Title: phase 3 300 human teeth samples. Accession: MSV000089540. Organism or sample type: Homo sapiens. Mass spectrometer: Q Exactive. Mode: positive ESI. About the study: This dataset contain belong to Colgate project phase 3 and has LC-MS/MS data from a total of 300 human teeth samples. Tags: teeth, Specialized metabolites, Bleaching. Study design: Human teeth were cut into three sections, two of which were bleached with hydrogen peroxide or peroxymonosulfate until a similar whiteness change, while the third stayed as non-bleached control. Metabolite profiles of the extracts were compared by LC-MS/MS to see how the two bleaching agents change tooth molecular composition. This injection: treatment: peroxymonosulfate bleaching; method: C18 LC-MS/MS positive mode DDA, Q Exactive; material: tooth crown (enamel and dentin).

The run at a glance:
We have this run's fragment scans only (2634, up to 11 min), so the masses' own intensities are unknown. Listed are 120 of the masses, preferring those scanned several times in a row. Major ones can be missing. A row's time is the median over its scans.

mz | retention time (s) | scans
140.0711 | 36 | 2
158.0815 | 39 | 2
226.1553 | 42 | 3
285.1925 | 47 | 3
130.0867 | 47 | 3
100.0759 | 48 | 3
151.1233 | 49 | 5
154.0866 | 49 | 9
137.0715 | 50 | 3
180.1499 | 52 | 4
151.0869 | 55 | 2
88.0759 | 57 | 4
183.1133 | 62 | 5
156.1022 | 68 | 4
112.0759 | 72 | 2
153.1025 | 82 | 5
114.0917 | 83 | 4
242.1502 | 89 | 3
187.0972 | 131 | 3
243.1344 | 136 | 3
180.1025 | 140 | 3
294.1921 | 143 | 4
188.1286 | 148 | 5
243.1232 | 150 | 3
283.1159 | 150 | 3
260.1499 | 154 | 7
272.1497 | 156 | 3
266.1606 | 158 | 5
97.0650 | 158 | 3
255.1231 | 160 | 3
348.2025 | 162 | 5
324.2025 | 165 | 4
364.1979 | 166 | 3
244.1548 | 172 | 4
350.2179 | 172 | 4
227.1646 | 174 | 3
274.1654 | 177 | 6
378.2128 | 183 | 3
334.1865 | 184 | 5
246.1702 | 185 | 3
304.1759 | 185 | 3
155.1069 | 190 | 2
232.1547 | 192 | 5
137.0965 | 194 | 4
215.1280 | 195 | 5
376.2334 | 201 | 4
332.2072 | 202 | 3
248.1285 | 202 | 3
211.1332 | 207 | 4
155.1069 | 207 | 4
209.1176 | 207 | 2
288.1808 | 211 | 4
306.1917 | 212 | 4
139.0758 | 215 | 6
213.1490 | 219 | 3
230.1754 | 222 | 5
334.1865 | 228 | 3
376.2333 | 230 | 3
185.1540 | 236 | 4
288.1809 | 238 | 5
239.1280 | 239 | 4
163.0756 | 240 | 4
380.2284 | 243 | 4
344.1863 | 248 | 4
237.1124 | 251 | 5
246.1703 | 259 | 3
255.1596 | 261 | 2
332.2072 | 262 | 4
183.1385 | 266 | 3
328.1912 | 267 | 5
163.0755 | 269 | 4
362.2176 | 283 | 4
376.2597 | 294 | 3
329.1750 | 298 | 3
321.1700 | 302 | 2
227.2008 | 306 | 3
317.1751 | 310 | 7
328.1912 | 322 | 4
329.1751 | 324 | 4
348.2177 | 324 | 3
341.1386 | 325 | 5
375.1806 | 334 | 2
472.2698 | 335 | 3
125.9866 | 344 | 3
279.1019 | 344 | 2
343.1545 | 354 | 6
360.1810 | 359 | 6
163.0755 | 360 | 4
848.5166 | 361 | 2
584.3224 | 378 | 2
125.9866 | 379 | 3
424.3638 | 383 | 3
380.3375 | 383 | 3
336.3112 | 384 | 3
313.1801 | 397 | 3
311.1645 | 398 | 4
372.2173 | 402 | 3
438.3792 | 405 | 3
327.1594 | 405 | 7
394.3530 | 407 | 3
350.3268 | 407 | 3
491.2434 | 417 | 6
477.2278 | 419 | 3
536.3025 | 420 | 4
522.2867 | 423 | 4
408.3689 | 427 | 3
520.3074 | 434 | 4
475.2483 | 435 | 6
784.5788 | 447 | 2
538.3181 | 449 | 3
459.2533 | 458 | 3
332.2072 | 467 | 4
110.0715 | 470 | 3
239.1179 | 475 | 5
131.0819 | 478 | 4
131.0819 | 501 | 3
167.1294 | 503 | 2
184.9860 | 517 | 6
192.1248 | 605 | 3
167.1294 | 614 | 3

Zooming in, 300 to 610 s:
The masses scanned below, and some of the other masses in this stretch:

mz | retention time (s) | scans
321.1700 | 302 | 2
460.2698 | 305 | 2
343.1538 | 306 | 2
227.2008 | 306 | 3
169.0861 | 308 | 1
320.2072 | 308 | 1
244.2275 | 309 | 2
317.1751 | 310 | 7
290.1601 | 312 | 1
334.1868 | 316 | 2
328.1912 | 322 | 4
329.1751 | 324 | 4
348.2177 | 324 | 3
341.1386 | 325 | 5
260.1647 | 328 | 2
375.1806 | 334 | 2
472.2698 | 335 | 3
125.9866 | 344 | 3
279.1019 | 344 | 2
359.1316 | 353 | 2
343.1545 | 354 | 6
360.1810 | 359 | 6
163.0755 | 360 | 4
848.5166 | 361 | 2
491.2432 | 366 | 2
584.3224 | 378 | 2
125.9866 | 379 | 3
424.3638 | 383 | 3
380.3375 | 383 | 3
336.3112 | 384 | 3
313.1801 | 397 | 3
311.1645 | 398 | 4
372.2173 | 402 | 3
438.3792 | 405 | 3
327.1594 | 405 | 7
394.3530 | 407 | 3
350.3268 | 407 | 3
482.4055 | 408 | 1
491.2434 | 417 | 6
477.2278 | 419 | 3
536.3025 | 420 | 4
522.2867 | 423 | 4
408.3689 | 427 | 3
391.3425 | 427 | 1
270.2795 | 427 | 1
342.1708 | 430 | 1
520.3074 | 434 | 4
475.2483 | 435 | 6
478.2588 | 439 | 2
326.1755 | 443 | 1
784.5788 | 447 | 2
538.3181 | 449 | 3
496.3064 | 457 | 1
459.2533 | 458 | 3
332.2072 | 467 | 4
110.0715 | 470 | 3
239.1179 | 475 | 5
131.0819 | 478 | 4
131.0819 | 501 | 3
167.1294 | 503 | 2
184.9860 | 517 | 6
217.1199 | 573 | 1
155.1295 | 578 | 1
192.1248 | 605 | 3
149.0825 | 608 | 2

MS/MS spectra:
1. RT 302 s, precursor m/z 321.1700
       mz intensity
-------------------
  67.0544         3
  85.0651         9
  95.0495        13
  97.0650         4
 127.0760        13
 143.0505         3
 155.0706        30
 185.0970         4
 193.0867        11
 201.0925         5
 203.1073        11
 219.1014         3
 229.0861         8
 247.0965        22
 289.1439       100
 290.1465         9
Likely formula C18H24O5 ([M+H]+, ion C18H25O5+).
Fragment ions: 85.0651 = C5H9O+; 95.0495 = C6H7O+; 127.0760 = C7H11O2+; 155.0706 = C8H11O3+; 185.0970 = C13H13O+; 193.0867 = C11H13O3+; 201.0925 = C13H13O2+; 203.1073 = C13H15O2+; 247.0965 = C14H15O4+ (C4H10O lost); 289.1439 = C17H21O4+ (CH4O lost)

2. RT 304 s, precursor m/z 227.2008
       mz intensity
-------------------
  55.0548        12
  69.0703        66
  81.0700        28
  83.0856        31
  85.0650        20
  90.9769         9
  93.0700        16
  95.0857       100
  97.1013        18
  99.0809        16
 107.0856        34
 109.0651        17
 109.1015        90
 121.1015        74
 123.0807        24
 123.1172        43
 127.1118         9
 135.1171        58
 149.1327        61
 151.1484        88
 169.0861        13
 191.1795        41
Composition C14H27O2+; not identified further.
Fragment ions: 55.0548 = C4H7+; 69.0703 = C5H9+; 81.0700 = C6H9+; 83.0856 = C6H11+; 85.0650 = C5H9O+; 93.0700 = C7H9+; 95.0857 = C7H11+; 97.1013 = C7H13+; 99.0809 = C6H11O+; 107.0856 = C8H11+; 109.0651 = C7H9O+; 109.1015 = C8H13+; 121.1015 = C9H13+; 123.1172 = C9H15+; 127.1118 = C8H15O+; 149.1327 = C11H17+; 151.1484 = C11H19+ (C3H8O2 lost); 191.1795 = C14H23+ (2 H2O lost)

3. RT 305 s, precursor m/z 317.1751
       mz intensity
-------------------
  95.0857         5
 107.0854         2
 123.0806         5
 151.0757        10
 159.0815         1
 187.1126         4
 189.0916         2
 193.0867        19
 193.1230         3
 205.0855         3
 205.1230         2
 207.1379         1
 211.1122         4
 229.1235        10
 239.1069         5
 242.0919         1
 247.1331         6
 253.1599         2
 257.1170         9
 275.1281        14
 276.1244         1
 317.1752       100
Composition C19H25O4+; not identified further.
Fragment ions: 95.0857 = C7H11+; 107.0854 = C8H11+; 151.0757 = C9H11O2+; 159.0815 = C11H11O+; 187.1126 = C13H15O+; 189.0916 = C12H13O2+; 193.0867 = C11H13O3+; 193.1230 = C12H17O2+; 205.1230 = C13H17O2+; 207.1379 = C13H19O2+; 211.1122 = C15H15O+; 229.1235 = C15H17O2+ (C4H8O2 lost); 239.1069 = C16H15O2+; 247.1331 = C15H19O3+ (C4H6O lost); 253.1599 = C18H21O+ (CH2O2 + H2O lost); 257.1170 = C16H17O3+ (C3H8O lost); 275.1281 = C16H19O4+ (C3H6 lost); 317.1752 = C19H25O4+ precursor

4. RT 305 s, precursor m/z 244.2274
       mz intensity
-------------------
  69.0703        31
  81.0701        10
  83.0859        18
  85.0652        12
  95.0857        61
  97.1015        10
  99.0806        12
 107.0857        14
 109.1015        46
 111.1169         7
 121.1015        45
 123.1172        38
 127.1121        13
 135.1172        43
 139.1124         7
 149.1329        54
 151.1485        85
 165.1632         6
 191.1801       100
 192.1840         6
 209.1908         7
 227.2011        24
Composition C14H30NO2+; not identified further.
Fragment ions: 69.0703 = C5H9+; 81.0701 = C6H9+; 83.0859 = C6H11+; 85.0652 = C5H9O+; 95.0857 = C7H11+; 97.1015 = C7H13+; 99.0806 = C6H11O+; 107.0857 = C8H11+; 109.1015 = C8H13+; 111.1169 = C8H15+; 121.1015 = C9H13+; 123.1172 = C9H15+; 127.1121 = C8H15O+; 149.1329 = C11H17+; 151.1485 = C11H19+; 191.1801 = C14H23+ (2 H2O + NH3 lost); 209.1908 = C14H25O+ (H2O + NH3 lost); 227.2011 = C14H27O2+ (NH3 lost)

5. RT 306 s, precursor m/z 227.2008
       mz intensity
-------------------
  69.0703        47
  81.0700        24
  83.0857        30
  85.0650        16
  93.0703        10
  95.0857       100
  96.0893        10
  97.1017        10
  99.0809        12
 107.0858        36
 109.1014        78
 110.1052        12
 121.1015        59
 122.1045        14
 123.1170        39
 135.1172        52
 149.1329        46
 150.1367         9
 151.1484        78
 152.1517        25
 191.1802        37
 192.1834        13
Likely formula C14H26O2 ([M+H]+, ion C14H27O2+).
Fragment ions: 69.0703 = C5H9+; 81.0700 = C6H9+; 83.0857 = C6H11+; 85.0650 = C5H9O+; 93.0703 = C7H9+; 95.0857 = C7H11+; 97.1017 = C7H13+; 99.0809 = C6H11O+; 107.0858 = C8H11+; 109.1014 = C8H13+; 121.1015 = C9H13+; 123.1170 = C9H15+; 149.1329 = C11H17+; 151.1484 = C11H19+ (C3H8O2 lost); 191.1802 = C14H23+ (2 H2O lost)

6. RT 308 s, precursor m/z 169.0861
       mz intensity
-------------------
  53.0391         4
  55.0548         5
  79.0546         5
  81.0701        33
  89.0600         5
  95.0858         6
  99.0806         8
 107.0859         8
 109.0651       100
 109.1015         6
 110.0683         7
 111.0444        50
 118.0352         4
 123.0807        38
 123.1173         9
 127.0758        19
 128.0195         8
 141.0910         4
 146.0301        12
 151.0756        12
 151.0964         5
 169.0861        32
Likely formula C9H12O3 ([M+H]+, ion C9H13O3+).
Fragment ions: 53.0391 = C4H5+; 55.0548 = C4H7+; 79.0546 = C6H7+ (C3H6O3 lost); 81.0701 = C6H9+ (C3H4O3 lost); 89.0600 = C4H9O2+ (C5H4O lost); 95.0858 = C7H11+ (C2H2O3 lost); 99.0806 = C6H11O+ (C3H2O2 lost); 107.0859 = C8H11+ (CH2O3 lost); 109.0651 = C7H9O+ (C2H4O2 lost); 111.0444 = C6H7O2+ (C3H6O lost); 127.0758 = C7H11O2+ (C2H2O lost); 151.0756 = C9H11O2+ (H2O lost); 169.0861 = C9H13O3+ precursor
Candidates for C9H12O3 [M+H]+, with the chance of each: 3,5-dimethyl-5-(2-oxopropyl)furan-2-one, CC(=O)CC1(C)C=C(C)C(=O)O1, p=0.10; 3-methyl-2-(3-oxobutyl)-2H-furan-5-one, CC(=O)CCC1OC(=O)C=C1C, p=0.08; CC(=O)CC1(C)OC(C)=CC1=O (in silico), p=0.04; not listed, p=0.78

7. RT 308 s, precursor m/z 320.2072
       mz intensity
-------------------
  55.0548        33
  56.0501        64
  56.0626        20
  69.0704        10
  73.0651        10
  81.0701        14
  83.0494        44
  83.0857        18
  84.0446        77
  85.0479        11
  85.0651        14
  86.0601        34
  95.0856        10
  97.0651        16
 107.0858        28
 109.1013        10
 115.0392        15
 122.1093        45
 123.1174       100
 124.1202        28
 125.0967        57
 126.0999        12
Composition C15H30NO6+; not identified further.
Fragment ions: 55.0548 = C4H7+; 69.0704 = C5H9+; 73.0651 = C4H9O+; 81.0701 = C6H9+; 83.0494 = C5H7O+; 83.0857 = C6H11+; 85.0651 = C5H9O+; 95.0856 = C7H11+; 97.0651 = C6H9O+; 107.0858 = C8H11+; 109.1013 = C8H13+; 115.0392 = C5H7O3+; 123.1174 = C9H15+; 125.0967 = C8H13O+

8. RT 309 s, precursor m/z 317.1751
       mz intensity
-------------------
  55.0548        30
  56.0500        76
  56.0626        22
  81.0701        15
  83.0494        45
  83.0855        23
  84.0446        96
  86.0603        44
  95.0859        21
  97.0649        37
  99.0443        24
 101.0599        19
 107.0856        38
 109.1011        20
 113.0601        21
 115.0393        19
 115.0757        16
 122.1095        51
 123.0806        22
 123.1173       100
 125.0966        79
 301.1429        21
Composition C19H25O4+; not identified further.
Fragment ions: 55.0548 = C4H7+; 81.0701 = C6H9+; 83.0494 = C5H7O+; 83.0855 = C6H11+; 95.0859 = C7H11+; 97.0649 = C6H9O+; 99.0443 = C5H7O2+; 101.0599 = C5H9O2+; 107.0856 = C8H11+; 109.1011 = C8H13+; 113.0601 = C6H9O2+; 115.0393 = C5H7O3+; 115.0757 = C6H11O2+; 123.1173 = C9H15+; 125.0966 = C8H13O+

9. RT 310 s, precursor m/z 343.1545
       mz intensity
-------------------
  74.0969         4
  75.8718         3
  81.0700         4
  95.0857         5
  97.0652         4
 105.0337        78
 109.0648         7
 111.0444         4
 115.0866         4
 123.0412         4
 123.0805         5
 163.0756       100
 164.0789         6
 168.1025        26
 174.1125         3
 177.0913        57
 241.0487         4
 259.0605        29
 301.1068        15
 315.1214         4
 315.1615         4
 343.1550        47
Likely formula C20H22O5 ([M+H]+, ion C20H23O5+).
Fragment ions: 95.0857 = C7H11+; 97.0652 = C6H9O+; 105.0337 = C7H5O+; 109.0648 = C7H9O+; 163.0756 = C10H11O2+; 177.0913 = C11H13O2+; 259.0605 = C14H11O5+ (C6H12 lost); 301.1068 = C17H17O5+ (C3H6 lost); 343.1550 = C20H23O5+ precursor

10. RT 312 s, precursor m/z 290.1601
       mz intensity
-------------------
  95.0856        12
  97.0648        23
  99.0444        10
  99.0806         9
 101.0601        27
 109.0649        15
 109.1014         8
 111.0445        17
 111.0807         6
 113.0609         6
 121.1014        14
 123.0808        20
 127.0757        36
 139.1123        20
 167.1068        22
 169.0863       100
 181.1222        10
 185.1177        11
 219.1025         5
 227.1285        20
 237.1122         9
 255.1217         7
Likely formula C13H20O6 ([M+NH4]+, ion C13H24NO6+).
Fragment ions: 95.0856 = C7H11+; 97.0648 = C6H9O+; 99.0444 = C5H7O2+; 99.0806 = C6H11O+; 101.0601 = C5H9O2+; 109.0649 = C7H9O+; 109.1014 = C8H13+; 111.0445 = C6H7O2+; 111.0807 = C7H11O+; 113.0609 = C6H9O2+; 121.1014 = C9H13+; 127.0757 = C7H11O2+; 139.1123 = C9H15O+; 167.1068 = C10H15O2+; 169.0863 = C9H13O3+; 181.1222 = C11H17O2+; 185.1177 = C10H17O3+; 219.1025 = C13H15O3+; 227.1285 = C12H19O4+ (CH5NO2 lost); 237.1122 = C13H17O4+ (2 H2O + NH3 lost)

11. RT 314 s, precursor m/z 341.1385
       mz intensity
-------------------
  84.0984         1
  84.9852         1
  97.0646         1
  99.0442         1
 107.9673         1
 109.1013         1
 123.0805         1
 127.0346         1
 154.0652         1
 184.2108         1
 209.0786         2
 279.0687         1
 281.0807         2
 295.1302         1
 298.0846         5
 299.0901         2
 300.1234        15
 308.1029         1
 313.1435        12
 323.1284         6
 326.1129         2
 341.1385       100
Likely formula C20H20O5 ([M+H]+, ion C20H21O5+).
Fragment ions: 97.0646 = C6H9O+; 99.0442 = C5H7O2+; 109.1013 = C8H13+; 281.0807 = C17H13O4+ (C3H8O lost); 298.0846 = C17H14O5+•; 313.1435 = C19H21O4+ (CO lost); 323.1284 = C20H19O4+ (H2O lost); 341.1385 = C20H21O5+ precursor

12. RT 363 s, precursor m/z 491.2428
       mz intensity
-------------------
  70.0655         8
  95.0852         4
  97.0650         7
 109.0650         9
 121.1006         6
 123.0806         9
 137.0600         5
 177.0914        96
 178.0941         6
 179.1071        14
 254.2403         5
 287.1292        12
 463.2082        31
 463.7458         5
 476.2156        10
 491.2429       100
Fragments with one fitting formula: 109.0650 C7H9O+, 97.0650 C6H9O+, 70.0655 C4H8N+. No formula scored well. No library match.

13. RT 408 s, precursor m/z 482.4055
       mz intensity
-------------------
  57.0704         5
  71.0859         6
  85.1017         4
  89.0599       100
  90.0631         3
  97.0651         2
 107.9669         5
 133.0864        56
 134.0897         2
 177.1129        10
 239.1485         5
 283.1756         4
Likely formula C25H52O7 ([M+NH4]+, ion C25H56NO7+). Likely class: Organooxygen compounds.
Fragment ions: 57.0704 = C4H9+; 71.0859 = C5H11+; 85.1017 = C6H13+

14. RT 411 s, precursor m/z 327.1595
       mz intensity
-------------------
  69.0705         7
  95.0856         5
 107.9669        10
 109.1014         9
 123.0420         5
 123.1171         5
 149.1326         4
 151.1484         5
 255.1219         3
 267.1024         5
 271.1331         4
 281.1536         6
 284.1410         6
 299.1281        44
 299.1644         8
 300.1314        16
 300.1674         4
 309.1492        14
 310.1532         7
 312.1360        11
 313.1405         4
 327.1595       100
Likely formula C20H22O4 ([M+H]+, ion C20H23O4+).
Fragment ions: 69.0705 = C5H9+; 95.0856 = C7H11+; 109.1014 = C8H13+; 123.1171 = C9H15+; 149.1326 = C11H17+; 267.1024 = C17H15O3+ (C3H8O lost); 271.1331 = C17H19O3+ (C3H4O lost); 281.1536 = C19H21O2+ (CH2O2 lost); 284.1410 = C18H20O3+•; 299.1281 = C18H19O4+ (C2H4 lost); 299.1644 = C19H23O3+ (CO lost); 309.1492 = C20H21O3+ (H2O lost); 312.1360 = C19H20O4+•; 327.1595 = C20H23O4+ precursor

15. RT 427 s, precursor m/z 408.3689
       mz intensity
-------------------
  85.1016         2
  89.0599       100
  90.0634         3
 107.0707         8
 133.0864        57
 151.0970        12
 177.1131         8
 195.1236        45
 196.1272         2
Tentatively 2-[2-[2-(2-tetradecoxyethoxy)ethoxy]ethoxy]ethanol, CCCCCCCCCCCCCCOCCOCCOCCOCCO or a related isomer (C22H46O5, [M+NH4]+). Likely class: Organooxygen compounds.
Fragment ions: 107.0707 = C4H11O3+; 151.0970 = C6H15O4+; 195.1236 = C8H19O5+

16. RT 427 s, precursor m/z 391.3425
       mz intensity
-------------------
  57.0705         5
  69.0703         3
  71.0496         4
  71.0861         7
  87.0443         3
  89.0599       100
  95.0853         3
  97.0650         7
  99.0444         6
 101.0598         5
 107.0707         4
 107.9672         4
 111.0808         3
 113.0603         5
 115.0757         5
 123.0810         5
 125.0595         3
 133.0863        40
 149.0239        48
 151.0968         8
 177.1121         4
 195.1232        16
Elutes with scan 15, and the two masses fit one molecule, C22H46O5, as [M+NH4]+ there and [M+H]+ here. That would make the ion C22H47O5+.
Fragment ions: 57.0705 = C4H9+; 71.0861 = C5H11+; 97.0650 = C6H9O+; 99.0444 = C5H7O2+; 101.0598 = C5H9O2+; 107.0707 = C4H11O3+; 113.0603 = C6H9O2+; 115.0757 = C6H11O2+; 151.0968 = C6H15O4+; 195.1232 = C8H19O5+
Candidates for C22H46O5 [M+H]+, with the chance of each: 2-[2-[2-(2-tetradecoxyethoxy)ethoxy]ethoxy]ethanol, CCCCCCCCCCCCCCOCCOCCOCCOCCO, p=0.49; not listed, p=0.51

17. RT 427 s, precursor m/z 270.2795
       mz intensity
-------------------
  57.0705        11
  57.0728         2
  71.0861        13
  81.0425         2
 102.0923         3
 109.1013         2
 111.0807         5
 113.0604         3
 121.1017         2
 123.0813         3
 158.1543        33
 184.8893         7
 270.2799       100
Likely formula C17H35NO ([M+H]+, ion C17H36NO+).
Fragment ions: 57.0705 = C4H9+; 71.0861 = C5H11+; 102.0923 = C5H12NO+; 109.1013 = C8H13+; 111.0807 = C7H11O+; 121.1017 = C9H13+; 158.1543 = C9H20NO+; 270.2799 = C17H36NO+ precursor
Candidates for C17H35NO [M+H]+, with the chance of each: N,N-bis(2-ethylhexyl)formamide, CCCCC(CC)CN(C=O)CC(CC)CCCC, p=0.28; N,N-dioctylformamide, CCCCCCCCN(C=O)CCCCCCCC, p=0.06; N-octylnonanamide, CCCCCCCCNC(=O)CCCCCCCC, p=0.04; not listed, p=0.62

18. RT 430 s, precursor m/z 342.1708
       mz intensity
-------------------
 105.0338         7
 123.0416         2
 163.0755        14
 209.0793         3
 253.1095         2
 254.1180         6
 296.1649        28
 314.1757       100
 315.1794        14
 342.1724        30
Composition C20H24NO4+; not identified further.
Fragment ions: 105.0338 = C7H5O+; 163.0755 = C10H11O2+; 254.1180 = C16H16NO2+ (C4H8O2 lost); 296.1649 = C19H22NO2+ (CH2O2 lost); 314.1757 = C19H24NO3+ (CO lost); 342.1724 = C20H24NO4+ precursor

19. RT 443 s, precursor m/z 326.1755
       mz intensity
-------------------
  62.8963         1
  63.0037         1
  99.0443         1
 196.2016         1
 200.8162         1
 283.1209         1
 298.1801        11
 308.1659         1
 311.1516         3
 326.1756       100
Composition C20H24NO3+; not identified further.
Fragment ions: 99.0443 = C5H7O2+; 283.1209 = C17H17NO3+•; 298.1801 = C19H24NO2+ (CO lost); 308.1659 = C20H22NO2+ (H2O lost); 311.1516 = C19H21NO3+•; 326.1756 = C20H24NO3+ precursor
Candidates for C20H23NO3 [M+H]+, with the chance of each: CCCc1cc(OC)c(-c2cccc3c2C(C)C(=O)N3)c(OC)c1, p=0.14; not listed, p=0.86

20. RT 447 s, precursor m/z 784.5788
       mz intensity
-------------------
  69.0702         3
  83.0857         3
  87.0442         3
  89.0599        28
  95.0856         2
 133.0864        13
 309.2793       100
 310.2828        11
Likely formula C40H78O13 ([M+NH4]+, ion C40H82NO13+).
Fragment ions: 89.0599 = C4H9O2+; 133.0864 = C6H13O3+; 309.2793 = C20H37O2+
Candidates for C40H78O13 [M+NH4]+, with the chance of each: CCCCCCCCC=CCCCCCCCC(=O)OCCOCCOCCOCCOCCOCCOCCOCCOCCOCCOCCO (in silico), p=0.20; not listed, p=0.80

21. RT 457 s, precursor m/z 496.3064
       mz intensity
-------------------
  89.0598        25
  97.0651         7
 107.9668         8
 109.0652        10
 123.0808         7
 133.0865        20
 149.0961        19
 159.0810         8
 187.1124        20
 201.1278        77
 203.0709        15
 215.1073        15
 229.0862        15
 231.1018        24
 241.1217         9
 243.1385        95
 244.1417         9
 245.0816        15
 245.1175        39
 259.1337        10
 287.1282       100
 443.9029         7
Likely formula C30H38O5 ([M+NH4]+, ion C30H42NO5+).
Fragment ions: 97.0651 = C6H9O+; 109.0652 = C7H9O+; 149.0961 = C10H13O+; 159.0810 = C11H11O+; 187.1124 = C13H15O+; 201.1278 = C14H17O+; 203.0709 = C12H11O3+; 215.1073 = C14H15O2+; 229.0862 = C14H13O3+; 231.1018 = C14H15O3+; 243.1385 = C16H19O2+; 245.0816 = C14H13O4+; 245.1175 = C15H17O3+; 259.1337 = C16H19O3+; 287.1282 = C17H19O4+

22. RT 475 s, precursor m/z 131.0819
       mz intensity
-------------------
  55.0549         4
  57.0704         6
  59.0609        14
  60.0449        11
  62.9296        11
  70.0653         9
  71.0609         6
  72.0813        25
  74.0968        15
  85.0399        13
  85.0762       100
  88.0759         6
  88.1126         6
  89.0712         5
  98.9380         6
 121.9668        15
Likely formula C5H10N2O2 ([M+H]+, ion C5H11N2O2+). Likely class: Carboxylic acids and derivatives.
Fragment ions: 55.0549 = C4H7+ (CH4N2O2 lost); 57.0704 = C4H9+ (CH2N2O2 lost); 59.0609 = C2H7N2+ (C3H4O2 lost); 60.0449 = C2H6NO+ (C3H5NO lost); 70.0653 = C4H8N+ (CH3NO2 lost); 71.0609 = C3H7N2+ (C2H4O2 lost); 72.0813 = C4H10N+ (CHNO2 lost); 85.0399 = C3H5N2O+ (C2H6O lost); 85.0762 = C4H9N2+ (CH2O2 lost); 88.0759 = C4H10NO+ (HNCO lost); 89.0712 = C3H9N2O+ (C2H2O lost)
Candidates for C5H10N2O2 [M+H]+, with the chance of each: 5-methylpyrazolidine-3-carboxylic acid, CC1CC(C(=O)O)NN1, p=0.40; O=C(O)C1CCCNN1, p=0.12; 2-(ethyldiazenyl)propanoic acid, CCN=NC(C)C(=O)O, p=0.08; piperazine-2-carboxylic acid, O=C(O)C1CNCCN1, p=0.06; 1-amino-l-proline, NN1CCCC1C(=O)O, p=0.05; not listed, p=0.29

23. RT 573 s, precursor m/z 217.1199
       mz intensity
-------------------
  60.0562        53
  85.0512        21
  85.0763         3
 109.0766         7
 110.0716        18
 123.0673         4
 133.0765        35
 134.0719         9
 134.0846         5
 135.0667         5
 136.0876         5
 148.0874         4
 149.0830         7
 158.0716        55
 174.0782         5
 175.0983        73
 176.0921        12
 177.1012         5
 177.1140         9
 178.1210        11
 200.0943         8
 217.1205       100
Likely formula C10H12N6 ([M+H]+, ion C10H13N6+).
Fragment ions: 85.0763 = C4H9N2+; 109.0766 = C6H9N2+; 110.0716 = C5H8N3+; 133.0765 = C8H9N2+ (C2H4N4 lost); 134.0719 = C7H8N3+ (C3H5N3 lost); 135.0667 = C6H7N4+ (C4H6N2 lost); 136.0876 = C7H10N3+ (C3H3N3 lost); 148.0874 = C8H10N3+ (C2H3N3 lost); 149.0830 = C7H9N4+ (C3H4N2 lost); 158.0716 = C9H8N3+ (CH5N3 lost); 174.0782 = C8H8N5+ (C2H5N lost); 175.0983 = C9H11N4+ (CH2N2 lost); 200.0943 = C10H10N5+ (NH3 lost); 217.1205 = C10H13N6+ precursor

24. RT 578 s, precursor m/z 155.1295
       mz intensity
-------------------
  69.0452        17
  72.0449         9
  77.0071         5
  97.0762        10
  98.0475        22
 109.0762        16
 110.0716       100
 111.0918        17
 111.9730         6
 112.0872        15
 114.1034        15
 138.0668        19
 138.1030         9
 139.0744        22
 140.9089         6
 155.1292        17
Composition C7H15N4+; not identified further.
Fragment ions: 69.0452 = C3H5N2+ (C4H10N2 lost); 97.0762 = C5H9N2+ (C2H6N2 lost); 109.0762 = C6H9N2+ (CH6N2 lost); 110.0716 = C5H8N3+ (C2H7N lost); 111.0918 = C6H11N2+ (CH4N2 lost); 112.0872 = C5H10N3+ (C2H5N lost); 114.1034 = C5H12N3+ (C2H3N lost); 138.1030 = C7H12N3+ (NH3 lost); 155.1292 = C7H15N4+ precursor

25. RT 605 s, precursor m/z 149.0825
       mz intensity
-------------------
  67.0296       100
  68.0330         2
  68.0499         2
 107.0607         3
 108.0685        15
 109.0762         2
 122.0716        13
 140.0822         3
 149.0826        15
Composition C7H9N4+; not identified further.
Fragment ions: 67.0296 = C3H3N2+ (C4H6N2 lost); 108.0685 = C6H8N2+•; 122.0716 = C6H8N3+ (HCN lost); 149.0826 = C7H9N4+ precursor

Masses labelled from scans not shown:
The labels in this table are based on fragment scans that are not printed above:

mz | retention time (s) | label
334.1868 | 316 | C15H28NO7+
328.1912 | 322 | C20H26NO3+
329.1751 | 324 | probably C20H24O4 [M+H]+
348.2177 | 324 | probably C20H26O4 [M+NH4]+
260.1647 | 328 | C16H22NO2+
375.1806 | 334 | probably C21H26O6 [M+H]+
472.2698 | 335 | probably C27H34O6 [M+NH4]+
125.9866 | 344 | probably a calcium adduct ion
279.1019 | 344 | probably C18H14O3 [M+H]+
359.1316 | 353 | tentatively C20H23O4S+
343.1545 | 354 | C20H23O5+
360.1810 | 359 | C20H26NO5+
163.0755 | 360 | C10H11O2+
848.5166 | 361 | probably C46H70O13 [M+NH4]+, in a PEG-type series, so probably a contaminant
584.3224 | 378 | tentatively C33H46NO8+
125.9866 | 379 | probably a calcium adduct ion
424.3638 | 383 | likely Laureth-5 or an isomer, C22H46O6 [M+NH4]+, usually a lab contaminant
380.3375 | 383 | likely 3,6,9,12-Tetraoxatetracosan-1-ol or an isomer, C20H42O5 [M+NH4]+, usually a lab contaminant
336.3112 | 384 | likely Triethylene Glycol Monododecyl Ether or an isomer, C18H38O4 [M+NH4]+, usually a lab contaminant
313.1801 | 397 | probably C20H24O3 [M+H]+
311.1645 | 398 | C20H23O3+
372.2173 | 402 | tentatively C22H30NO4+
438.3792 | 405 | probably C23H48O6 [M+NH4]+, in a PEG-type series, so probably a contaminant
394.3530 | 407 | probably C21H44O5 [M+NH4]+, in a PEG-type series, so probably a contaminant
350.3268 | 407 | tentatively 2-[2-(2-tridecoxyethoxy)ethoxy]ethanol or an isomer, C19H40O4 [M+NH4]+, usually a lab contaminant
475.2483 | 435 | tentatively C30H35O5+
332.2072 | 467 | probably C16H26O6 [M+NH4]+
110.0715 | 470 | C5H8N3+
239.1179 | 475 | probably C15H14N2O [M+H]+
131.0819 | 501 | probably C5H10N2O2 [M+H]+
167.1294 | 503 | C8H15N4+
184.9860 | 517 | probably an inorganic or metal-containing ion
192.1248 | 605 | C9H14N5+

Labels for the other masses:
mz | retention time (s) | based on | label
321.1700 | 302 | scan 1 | probably C18H24O5 [M+H]+
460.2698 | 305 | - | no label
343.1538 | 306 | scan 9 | probably C20H22O5 [M+H]+
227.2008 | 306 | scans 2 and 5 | probably C14H26O2 [M+H]+
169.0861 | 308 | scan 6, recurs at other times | probably C9H12O3 [M+H]+ (perhaps background, or a peak's tail)
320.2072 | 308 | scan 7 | C15H30NO6+
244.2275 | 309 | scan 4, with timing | probably [M+NH4]+ of the molecule that gives 227.2008 (C14H26O2)
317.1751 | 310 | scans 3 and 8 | C19H25O4+
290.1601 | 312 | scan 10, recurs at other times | probably C13H20O6 [M+NH4]+ (perhaps background, or a peak's tail)
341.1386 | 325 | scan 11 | probably C20H20O5 [M+H]+
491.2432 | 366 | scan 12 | no label
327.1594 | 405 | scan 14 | probably C20H22O4 [M+H]+
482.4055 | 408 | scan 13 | probably C25H52O7 [M+NH4]+, in a PEG-type series, so probably a contaminant
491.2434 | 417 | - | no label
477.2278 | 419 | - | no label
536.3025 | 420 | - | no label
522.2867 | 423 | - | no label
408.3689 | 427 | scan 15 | tentatively 2-[2-[2-(2-tetradecoxyethoxy)ethoxy]ethoxy]ethanol or an isomer, C22H46O5 [M+NH4]+, usually a lab contaminant
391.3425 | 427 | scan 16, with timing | probably [M+H]+ of the molecule that gives 408.3689 (C22H46O5), usually a lab contaminant
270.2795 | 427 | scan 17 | probably C17H35NO [M+H]+
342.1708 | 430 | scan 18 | C20H24NO4+
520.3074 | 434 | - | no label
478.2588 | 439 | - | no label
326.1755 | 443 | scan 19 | C20H24NO3+
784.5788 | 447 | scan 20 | probably C40H78O13 [M+NH4]+
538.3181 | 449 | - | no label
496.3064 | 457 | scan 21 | probably C30H38O5 [M+NH4]+
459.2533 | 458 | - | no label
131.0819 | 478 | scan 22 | probably C5H10N2O2 [M+H]+
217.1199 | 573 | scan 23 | probably C10H12N6 [M+H]+
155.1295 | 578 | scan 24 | C7H15N4+
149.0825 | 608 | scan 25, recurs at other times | C7H9N4+ (perhaps background, or a peak's tail)

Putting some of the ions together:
- At 306 s, 2 masses probably come from one molecule, C14H26O2: 227.2008 [M+H]+ and 244.2275 [M+NH4]+.
- At 427 s, 2 masses probably come from one molecule, tentatively 2-[2-[2-(2-tetradecoxyethoxy)ethoxy]ethoxy]ethanol or an isomer (C22H46O5), usually a lab contaminant: 408.3689 [M+NH4]+ and 391.3425 [M+H]+.